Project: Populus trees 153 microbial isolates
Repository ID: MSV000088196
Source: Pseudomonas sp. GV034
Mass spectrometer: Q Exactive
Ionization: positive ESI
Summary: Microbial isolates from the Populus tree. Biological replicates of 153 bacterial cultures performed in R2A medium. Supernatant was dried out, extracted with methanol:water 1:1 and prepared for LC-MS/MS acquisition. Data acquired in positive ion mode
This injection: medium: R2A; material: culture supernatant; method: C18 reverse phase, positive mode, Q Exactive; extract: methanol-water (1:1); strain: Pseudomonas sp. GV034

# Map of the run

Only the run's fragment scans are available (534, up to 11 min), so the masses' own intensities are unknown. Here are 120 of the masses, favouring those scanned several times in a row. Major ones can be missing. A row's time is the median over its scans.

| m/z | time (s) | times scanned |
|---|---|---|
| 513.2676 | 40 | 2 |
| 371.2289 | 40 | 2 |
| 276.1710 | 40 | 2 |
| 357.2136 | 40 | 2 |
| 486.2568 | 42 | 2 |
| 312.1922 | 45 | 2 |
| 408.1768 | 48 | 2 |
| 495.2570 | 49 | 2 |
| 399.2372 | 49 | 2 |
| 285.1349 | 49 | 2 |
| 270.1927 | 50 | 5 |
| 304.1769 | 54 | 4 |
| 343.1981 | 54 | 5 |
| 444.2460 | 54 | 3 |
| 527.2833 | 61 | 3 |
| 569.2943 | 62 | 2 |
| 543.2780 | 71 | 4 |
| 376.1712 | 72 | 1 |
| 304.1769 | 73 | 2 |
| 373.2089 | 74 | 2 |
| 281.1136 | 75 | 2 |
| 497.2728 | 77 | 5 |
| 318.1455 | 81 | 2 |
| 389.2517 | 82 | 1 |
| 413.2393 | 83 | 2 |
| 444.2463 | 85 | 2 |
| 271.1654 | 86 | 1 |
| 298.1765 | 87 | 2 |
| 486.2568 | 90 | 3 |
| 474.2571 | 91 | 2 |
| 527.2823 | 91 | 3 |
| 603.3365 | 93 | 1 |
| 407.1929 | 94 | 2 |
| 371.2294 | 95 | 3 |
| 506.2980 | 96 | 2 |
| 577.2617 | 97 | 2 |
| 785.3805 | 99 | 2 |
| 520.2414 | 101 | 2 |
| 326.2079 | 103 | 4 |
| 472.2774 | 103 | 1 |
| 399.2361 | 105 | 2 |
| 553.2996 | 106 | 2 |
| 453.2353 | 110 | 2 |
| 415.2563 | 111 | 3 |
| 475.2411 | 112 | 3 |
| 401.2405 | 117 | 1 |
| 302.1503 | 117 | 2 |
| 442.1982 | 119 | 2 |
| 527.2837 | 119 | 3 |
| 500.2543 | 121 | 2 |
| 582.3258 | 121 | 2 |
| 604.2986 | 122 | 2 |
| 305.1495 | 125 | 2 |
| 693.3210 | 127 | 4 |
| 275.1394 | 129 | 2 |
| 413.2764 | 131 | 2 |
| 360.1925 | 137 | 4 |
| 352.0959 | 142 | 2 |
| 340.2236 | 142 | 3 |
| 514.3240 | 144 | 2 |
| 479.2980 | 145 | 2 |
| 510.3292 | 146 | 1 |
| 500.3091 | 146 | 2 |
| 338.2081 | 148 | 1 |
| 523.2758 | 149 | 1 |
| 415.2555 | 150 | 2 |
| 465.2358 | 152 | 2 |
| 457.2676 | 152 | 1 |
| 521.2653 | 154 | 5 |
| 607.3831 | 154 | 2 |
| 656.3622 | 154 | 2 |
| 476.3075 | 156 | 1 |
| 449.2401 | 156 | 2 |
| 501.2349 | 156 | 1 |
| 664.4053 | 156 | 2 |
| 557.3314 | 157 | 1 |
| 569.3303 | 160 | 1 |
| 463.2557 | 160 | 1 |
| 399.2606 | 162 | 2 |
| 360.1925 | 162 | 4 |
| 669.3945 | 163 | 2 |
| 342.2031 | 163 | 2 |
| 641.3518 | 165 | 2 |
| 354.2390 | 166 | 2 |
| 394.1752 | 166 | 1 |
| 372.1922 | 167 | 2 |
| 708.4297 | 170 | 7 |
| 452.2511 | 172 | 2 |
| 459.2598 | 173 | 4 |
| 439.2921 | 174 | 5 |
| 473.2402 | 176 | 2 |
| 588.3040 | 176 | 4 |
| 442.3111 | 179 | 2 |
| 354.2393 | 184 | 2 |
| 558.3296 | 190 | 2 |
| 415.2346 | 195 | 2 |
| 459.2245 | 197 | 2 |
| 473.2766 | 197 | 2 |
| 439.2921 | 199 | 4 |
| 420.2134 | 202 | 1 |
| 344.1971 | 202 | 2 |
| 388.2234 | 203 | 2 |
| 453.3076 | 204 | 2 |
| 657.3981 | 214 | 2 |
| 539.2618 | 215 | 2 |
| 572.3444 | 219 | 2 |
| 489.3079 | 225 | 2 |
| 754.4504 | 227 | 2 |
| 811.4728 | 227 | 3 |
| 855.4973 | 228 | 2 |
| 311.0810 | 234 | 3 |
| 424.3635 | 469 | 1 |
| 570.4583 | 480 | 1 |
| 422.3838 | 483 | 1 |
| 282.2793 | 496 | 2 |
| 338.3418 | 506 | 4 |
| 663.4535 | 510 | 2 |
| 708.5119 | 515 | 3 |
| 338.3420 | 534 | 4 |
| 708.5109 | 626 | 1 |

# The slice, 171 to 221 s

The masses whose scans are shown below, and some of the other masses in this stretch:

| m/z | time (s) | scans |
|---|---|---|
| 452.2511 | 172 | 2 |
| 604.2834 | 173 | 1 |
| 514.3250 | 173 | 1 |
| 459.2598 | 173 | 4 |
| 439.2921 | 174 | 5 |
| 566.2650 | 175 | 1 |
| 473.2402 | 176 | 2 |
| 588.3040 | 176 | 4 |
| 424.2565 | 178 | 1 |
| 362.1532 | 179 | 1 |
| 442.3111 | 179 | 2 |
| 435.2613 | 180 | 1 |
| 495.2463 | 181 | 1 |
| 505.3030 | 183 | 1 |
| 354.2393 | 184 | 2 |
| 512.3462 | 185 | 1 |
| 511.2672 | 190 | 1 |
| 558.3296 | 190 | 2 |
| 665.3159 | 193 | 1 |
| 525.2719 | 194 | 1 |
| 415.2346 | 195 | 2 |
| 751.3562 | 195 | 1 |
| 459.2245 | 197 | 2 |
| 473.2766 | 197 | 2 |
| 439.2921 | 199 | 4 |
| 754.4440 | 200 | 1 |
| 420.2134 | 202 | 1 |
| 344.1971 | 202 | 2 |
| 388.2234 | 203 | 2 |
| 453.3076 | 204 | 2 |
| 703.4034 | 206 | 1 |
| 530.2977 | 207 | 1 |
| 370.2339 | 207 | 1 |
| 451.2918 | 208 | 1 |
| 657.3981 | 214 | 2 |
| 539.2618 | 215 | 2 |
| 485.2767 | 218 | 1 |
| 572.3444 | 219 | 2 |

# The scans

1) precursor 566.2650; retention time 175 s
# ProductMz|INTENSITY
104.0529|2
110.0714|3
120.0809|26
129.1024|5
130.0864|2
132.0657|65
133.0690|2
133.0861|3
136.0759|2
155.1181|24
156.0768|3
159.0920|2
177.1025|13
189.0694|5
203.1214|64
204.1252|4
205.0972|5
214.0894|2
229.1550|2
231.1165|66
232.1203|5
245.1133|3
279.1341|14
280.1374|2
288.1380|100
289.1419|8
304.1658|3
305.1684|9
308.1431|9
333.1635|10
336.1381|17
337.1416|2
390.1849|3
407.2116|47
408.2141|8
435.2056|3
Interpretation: Tentative composition C26H40N5O7S+. Estimated probability 0.56.
Peak formulas, by exact mass:
  132.0657 = C5H10NO3+
  155.1181 = C8H15N2O+
  177.1025 = C10H13N2O+
  203.1214 = C9H19N2OS+
  205.0972 = C11H13N2O2+
  279.1341 = C14H19N2O4+
  305.1684 = C17H25N2OS+
  333.1635 = C18H25N2O2S+
  336.1381 = C16H22N3O3S+

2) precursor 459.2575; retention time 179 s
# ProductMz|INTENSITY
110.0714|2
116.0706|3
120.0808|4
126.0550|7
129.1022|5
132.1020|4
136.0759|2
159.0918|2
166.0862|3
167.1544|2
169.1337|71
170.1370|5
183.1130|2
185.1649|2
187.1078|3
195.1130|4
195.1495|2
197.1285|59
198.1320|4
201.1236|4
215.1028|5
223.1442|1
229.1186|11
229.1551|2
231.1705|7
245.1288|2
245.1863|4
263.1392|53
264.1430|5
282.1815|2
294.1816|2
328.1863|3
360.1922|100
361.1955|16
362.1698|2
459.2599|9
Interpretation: Small ions: 169.1337 C9H17N2O+, 126.0550 C6H8NO2+. No confident formula. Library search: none.

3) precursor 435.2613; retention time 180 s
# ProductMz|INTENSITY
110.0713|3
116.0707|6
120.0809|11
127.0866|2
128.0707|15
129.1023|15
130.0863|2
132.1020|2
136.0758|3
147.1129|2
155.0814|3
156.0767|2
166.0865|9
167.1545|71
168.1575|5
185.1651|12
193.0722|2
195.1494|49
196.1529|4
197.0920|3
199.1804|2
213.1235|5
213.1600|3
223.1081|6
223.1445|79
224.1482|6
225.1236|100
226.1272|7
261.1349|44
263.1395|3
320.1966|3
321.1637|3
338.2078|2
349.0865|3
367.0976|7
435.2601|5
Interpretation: Ion C22H35N4O5+, likely [M+H]+ of C22H34N4O5; structure open. Estimated probability 0.81.
Peak formulas, by exact mass:
  116.0707 = C5H10NO2+
  128.0707 = C6H10NO2+
  166.0865 = C9H12NO2+
  167.1545 = C10H19N2+
  185.1651 = C10H21N2O+
  195.1494 = C11H19N2O+
  213.1235 = C10H17N2O3+
  223.1081 = C11H15N2O3+
  223.1445 = C12H19N2O2+
  225.1236 = C11H17N2O3+
  261.1349 = C13H17N4O2+
  435.2601 = C22H35N4O5+ (precursor)

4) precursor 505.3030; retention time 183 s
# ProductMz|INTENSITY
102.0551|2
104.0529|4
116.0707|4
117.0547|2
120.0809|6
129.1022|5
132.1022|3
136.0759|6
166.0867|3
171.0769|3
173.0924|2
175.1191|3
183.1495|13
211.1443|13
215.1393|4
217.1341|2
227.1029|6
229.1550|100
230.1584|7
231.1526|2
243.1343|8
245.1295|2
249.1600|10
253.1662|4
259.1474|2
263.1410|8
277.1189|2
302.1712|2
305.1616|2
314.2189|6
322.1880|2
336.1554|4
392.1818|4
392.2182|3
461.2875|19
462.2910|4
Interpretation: [M+H]+ of C26H40N4O6; a weak lead is Neuromedin N (1-4), CCC(C)C(N)C(=O)N1CCCC1C(=O)NC(Cc1ccc(O)cc1)C(=O)NC(C(=O)O)C(C)CC or something close to it. This scan alone may not settle the call. Estimated probability 0.52.
Peak formulas, by exact mass:
  136.0759 = C8H10NO+
  183.1495 = C10H19N2O+
  211.1443 = C11H19N2O2+
  215.1393 = C10H19N2O3+
  227.1029 = C10H15N2O4+
  229.1550 = C11H21N2O3+
  243.1343 = C11H19N2O4+
  249.1600 = C14H21N2O2+
  253.1662 = C12H21N4O2+
  392.1818 = C19H26N3O6+
  461.2875 = C25H39N3O5+•

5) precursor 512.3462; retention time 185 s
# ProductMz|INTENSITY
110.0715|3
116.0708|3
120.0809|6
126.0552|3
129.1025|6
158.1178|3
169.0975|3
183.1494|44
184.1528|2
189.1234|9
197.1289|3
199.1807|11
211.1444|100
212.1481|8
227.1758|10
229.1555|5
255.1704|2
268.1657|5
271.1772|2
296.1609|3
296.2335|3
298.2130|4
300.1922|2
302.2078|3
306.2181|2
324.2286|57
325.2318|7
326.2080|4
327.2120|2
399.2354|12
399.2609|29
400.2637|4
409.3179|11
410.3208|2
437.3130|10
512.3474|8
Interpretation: Tentative composition C25H46N5O6+. This scan alone may not settle the call. Estimated probability 0.71.
Peak formulas, by exact mass:
  183.1494 = C10H19N2O+
  189.1234 = C8H17N2O3+
  199.1807 = C11H23N2O+
  211.1444 = C11H19N2O2+
  227.1758 = C12H23N2O2+
  229.1555 = C11H21N2O3+
  268.1657 = C13H22N3O3+
  298.2130 = C15H28N3O3+
  324.2286 = C17H30N3O3+
  326.2080 = C16H28N3O4+
  399.2354 = C19H33N3O6+•
  399.2609 = C19H35N4O5+
  409.3179 = C22H41N4O3+
  437.3130 = C23H41N4O4+
  512.3474 = C25H46N5O6+ (precursor)

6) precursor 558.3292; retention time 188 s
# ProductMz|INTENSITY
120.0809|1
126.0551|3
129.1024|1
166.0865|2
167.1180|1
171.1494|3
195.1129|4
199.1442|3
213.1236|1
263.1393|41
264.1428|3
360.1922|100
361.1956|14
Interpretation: [M+H]+ of C29H43N5O6; probably CC(C)C(N)C(=O)NC(C(=O)N1CCCC1C(=O)N1CCCC1C(=O)NC(Cc1ccccc1)C(=O)O)C(C)C or a near isomer. Estimated probability 0.78. Likely class: Polypeptides.
Peak formulas, by exact mass:
  195.1129 = C10H15N2O2+
  263.1393 = C14H19N2O3+
  360.1922 = C19H26N3O4+

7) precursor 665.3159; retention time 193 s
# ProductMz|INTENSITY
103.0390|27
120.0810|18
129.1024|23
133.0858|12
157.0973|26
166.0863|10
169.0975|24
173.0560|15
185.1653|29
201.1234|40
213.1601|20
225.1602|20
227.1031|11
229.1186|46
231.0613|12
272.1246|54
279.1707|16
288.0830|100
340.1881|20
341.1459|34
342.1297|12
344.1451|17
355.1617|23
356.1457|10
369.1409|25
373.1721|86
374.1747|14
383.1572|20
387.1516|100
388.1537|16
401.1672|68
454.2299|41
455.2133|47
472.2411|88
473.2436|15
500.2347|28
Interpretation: Small ions: 173.0560 C6H9N2O4+, 169.0975 C8H13N2O2+, 157.0973 C7H13N2O2+, 133.0858 C6H13O3+, 103.0390 C4H7O3+. No confident formula. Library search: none.

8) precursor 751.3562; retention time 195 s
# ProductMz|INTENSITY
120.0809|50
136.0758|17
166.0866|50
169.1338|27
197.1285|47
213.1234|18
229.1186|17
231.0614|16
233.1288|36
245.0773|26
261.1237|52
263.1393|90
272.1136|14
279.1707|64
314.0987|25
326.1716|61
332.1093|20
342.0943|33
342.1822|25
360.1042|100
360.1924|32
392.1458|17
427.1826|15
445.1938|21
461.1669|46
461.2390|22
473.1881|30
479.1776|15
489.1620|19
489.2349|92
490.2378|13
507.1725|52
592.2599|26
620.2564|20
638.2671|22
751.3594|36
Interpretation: Small ions: 169.1338 C9H17N2O+, 166.0866 C9H12NO2+, 136.0758 C8H10NO+. Possible markers: 136.0758 (tyrosine immonium). No confident formula. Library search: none.

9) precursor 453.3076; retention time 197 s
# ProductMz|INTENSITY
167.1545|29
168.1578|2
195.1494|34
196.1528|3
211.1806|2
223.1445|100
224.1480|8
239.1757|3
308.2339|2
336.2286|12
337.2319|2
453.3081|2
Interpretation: Ion C23H41N4O5+, likely [M+H]+ of C23H40N4O5; structure open. Estimated probability 0.73.
Peak formulas, by exact mass:
  167.1545 = C10H19N2+
  195.1494 = C11H19N2O+
  223.1445 = C12H19N2O2+
  336.2286 = C18H30N3O3+
  453.3081 = C23H41N4O5+ (precursor)

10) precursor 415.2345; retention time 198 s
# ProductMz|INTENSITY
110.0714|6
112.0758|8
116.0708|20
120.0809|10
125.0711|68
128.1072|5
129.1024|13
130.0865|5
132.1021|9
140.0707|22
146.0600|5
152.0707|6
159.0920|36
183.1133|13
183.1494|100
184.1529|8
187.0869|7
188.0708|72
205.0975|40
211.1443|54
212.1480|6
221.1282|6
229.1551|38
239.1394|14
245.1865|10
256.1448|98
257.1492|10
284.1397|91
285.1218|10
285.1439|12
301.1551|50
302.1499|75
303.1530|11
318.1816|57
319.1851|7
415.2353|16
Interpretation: [M+H]+ of C22H30N4O4; a weak lead is CCC(C)C(NC(=O)C(Cc1c[nH]c2ccccc12)NC(=O)C1CCCN1)C(=O)O or something close to it. Estimated probability 0.51. Likely class: Carboxylic acids and derivatives.
Peak formulas, by exact mass:
  110.0714 = C5H8N3+
  112.0758 = C6H10NO+
  116.0708 = C5H10NO2+
  125.0711 = C6H9N2O+
  128.1072 = C7H14NO+
  130.0865 = C6H12NO2+
  132.1021 = C6H14NO2+
  140.0707 = C7H10NO2+
  146.0600 = C9H8NO+
  152.0707 = C8H10NO2+
  159.0920 = C10H11N2+
  183.1133 = C9H15N2O2+
  183.1494 = C10H19N2O+
  187.0869 = C11H11N2O+
  188.0708 = C11H10NO2+
  205.0975 = C11H13N2O2+
  211.1443 = C11H19N2O2+
  221.1282 = C12H17N2O2+
  229.1551 = C11H21N2O3+
  239.1394 = C12H19N2O3+
  245.1865 = C12H25N2O3+
  256.1448 = C15H18N3O+
  284.1397 = C16H18N3O2+
  301.1551 = C17H21N2O3+
  302.1499 = C16H20N3O3+
  318.1816 = C17H24N3O3+
  415.2353 = C22H31N4O4+ (precursor)

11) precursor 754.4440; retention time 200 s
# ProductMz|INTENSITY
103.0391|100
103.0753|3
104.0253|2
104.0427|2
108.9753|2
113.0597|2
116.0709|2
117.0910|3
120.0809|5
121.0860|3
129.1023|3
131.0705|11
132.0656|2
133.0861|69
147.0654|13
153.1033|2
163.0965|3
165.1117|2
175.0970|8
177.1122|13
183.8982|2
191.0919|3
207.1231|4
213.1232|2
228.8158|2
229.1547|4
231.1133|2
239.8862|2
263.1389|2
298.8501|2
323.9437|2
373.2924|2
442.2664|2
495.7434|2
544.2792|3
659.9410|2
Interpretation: Ion C32H68NO18+, likely [M+NH4]+ of C32H64O18; structure open. Estimated probability 0.86.
Peak formulas, by exact mass:
  103.0391 = C4H7O3+
  131.0705 = C6H11O3+
  133.0861 = C6H13O3+
  147.0654 = C6H11O4+
  175.0970 = C8H15O4+
  177.1122 = C8H17O4+

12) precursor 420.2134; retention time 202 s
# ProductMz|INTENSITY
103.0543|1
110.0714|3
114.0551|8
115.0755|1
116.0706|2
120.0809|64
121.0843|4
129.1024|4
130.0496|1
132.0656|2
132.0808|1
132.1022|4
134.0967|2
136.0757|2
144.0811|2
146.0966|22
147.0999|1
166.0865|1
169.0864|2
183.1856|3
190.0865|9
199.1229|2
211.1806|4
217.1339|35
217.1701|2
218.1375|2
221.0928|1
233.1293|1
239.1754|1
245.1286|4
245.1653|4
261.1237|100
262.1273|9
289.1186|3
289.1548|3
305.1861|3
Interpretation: Ion C21H30N3O6+, likely [M+H]+ of C21H29N3O6; structure open. Estimated probability 0.89.
Peak formulas, by exact mass:
  114.0551 = C5H8NO2+
  132.1022 = C6H14NO2+
  146.0966 = C10H12N+
  190.0865 = C11H12NO2+
  211.1806 = C12H23N2O+
  217.1339 = C13H17N2O+
  245.1653 = C15H21N2O+
  261.1237 = C14H17N2O3+

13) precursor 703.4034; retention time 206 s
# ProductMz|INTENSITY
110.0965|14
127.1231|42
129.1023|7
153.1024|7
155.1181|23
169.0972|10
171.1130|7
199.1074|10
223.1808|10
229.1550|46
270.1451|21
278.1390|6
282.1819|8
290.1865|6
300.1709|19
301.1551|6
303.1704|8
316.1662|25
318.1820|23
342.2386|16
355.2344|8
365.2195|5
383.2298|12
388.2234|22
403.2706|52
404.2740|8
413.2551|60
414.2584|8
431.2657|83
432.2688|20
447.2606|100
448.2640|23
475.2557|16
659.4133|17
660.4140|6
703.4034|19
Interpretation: Precursor loses CO2 to 659.4133. Small ions: 171.1130 C8H15N2O2+, 169.0972 C8H13N2O2+, 155.1181 C8H15N2O+, 153.1024 C8H13N2O+, 127.1231 C7H15N2+, 110.0965 C7H12N+. No confident formula. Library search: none.

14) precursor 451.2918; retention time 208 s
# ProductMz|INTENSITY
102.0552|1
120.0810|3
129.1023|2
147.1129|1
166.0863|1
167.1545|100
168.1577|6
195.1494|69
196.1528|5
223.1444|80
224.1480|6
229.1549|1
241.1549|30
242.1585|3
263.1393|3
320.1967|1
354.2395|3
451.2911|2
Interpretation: Tentative composition C23H39N4O5+. Estimated probability 0.73.
Peak formulas, by exact mass:
  167.1545 = C10H19N2+
  195.1494 = C11H19N2O+
  223.1444 = C12H19N2O2+
  241.1549 = C12H21N2O3+
  451.2911 = C23H39N4O5+ (precursor)

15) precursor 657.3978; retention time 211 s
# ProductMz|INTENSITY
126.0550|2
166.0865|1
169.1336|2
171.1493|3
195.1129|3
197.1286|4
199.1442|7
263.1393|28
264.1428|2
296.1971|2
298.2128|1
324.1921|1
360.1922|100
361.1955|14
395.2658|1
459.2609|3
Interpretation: [M+H]+ of C34H52N6O7; probably CC(C)C(N)C(=O)NC(C(=O)NC(C(=O)N1CCCC1C(=O)N1CCCC1C(=O)NC(Cc1ccccc1)C(=O)O)C(C)C)C(C)C or a near isomer. Estimated probability 0.72. Likely class: Polypeptides.
Peak formulas, by exact mass:
  197.1286 = C10H17N2O2+
  199.1442 = C10H19N2O2+
  263.1393 = C14H19N2O3+
  360.1922 = C19H26N3O4+

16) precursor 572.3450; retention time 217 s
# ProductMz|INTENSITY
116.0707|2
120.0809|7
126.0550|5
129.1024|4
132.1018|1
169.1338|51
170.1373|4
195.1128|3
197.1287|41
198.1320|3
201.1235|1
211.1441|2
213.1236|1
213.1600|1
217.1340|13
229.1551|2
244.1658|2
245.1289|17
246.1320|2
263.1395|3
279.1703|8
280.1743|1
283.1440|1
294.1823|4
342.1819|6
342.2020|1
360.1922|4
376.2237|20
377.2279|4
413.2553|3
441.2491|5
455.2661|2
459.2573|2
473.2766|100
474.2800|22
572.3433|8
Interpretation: [M+H]+ of C30H45N5O6; a weak lead is CC(C)CC(NC(=O)C(Cc1ccccc1)NC(=O)C1CCCN1C(=O)C1CCCN1C(=O)C(N)C(C)C)C(=O)O or something close to it. Estimated probability 0.57. Likely class: Polypeptides.
Peak formulas, by exact mass:
  126.0550 = C6H8NO2+
  169.1338 = C9H17N2O+
  197.1287 = C10H17N2O2+
  217.1340 = C13H17N2O+
  245.1289 = C14H17N2O2+
  279.1703 = C15H23N2O3+
  342.1819 = C19H24N3O3+
  360.1922 = C19H26N3O4+
  376.2237 = C20H30N3O4+
  441.2491 = C24H33N4O4+
  473.2766 = C25H37N4O5+
  572.3433 = C30H46N5O6+ (precursor)

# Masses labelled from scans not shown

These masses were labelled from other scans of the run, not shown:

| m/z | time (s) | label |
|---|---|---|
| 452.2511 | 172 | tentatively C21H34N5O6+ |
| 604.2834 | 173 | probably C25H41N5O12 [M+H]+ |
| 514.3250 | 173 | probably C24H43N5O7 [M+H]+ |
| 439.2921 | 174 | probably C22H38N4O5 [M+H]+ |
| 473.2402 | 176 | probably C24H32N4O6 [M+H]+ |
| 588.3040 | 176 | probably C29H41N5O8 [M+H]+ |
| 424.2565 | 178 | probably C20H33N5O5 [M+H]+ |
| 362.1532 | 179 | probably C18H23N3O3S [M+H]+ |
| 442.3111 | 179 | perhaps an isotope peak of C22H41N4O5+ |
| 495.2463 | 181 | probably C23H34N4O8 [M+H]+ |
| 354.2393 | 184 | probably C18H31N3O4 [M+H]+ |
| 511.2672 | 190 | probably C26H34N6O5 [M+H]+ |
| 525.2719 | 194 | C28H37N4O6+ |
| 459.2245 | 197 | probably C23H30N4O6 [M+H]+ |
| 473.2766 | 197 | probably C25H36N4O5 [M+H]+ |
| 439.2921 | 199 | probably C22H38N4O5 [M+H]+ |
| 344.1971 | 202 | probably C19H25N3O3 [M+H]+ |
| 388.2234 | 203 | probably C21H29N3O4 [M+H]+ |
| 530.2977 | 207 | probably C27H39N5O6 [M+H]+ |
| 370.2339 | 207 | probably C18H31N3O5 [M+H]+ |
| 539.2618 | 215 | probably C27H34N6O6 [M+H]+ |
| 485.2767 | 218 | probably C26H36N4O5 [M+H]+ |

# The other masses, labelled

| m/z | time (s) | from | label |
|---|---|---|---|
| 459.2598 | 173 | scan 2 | no label |
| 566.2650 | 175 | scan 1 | tentatively C26H40N5O7S+ |
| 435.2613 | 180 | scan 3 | probably C22H34N4O5 [M+H]+ |
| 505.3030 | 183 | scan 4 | tentatively Neuromedin N (1-4) or an isomer, C26H40N4O6 [M+H]+ |
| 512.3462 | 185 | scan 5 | tentatively C25H46N5O6+ |
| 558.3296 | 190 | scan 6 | likely CC(C)C(N)C(=O)NC(C(=O)N1CCCC1C(=O)N1CCCC1C(=O)NC(Cc1ccccc1)C(=O)O)C(C)C or an isomer, C29H43N5O6 [M+H]+ |
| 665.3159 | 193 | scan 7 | no label |
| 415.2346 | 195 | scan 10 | tentatively CCC(C)C(NC(=O)C(Cc1c[nH]c2ccccc12)NC(=O)C1CCCN1)C(=O)O or an isomer, C22H30N4O4 [M+H]+ |
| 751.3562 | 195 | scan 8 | no label |
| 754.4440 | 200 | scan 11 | probably C32H64O18 [M+NH4]+ |
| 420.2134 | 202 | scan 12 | probably C21H29N3O6 [M+H]+ |
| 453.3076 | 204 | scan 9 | probably C23H40N4O5 [M+H]+ |
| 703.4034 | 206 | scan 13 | no label |
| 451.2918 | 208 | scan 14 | tentatively C23H39N4O5+ |
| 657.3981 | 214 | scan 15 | likely CC(C)C(N)C(=O)NC(C(=O)NC(C(=O)N1CCCC1C(=O)N1CCCC1C(=O)NC(Cc1ccccc1)C(=O)O)C(C)C)C(C)C or an isomer, C34H52N6O7 [M+H]+ |
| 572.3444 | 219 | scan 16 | tentatively CC(C)CC(NC(=O)C(Cc1ccccc1)NC(=O)C1CCCN1C(=O)C1CCCN1C(=O)C(N)C(C)C)C(=O)O or an isomer, C30H45N5O6 [M+H]+ |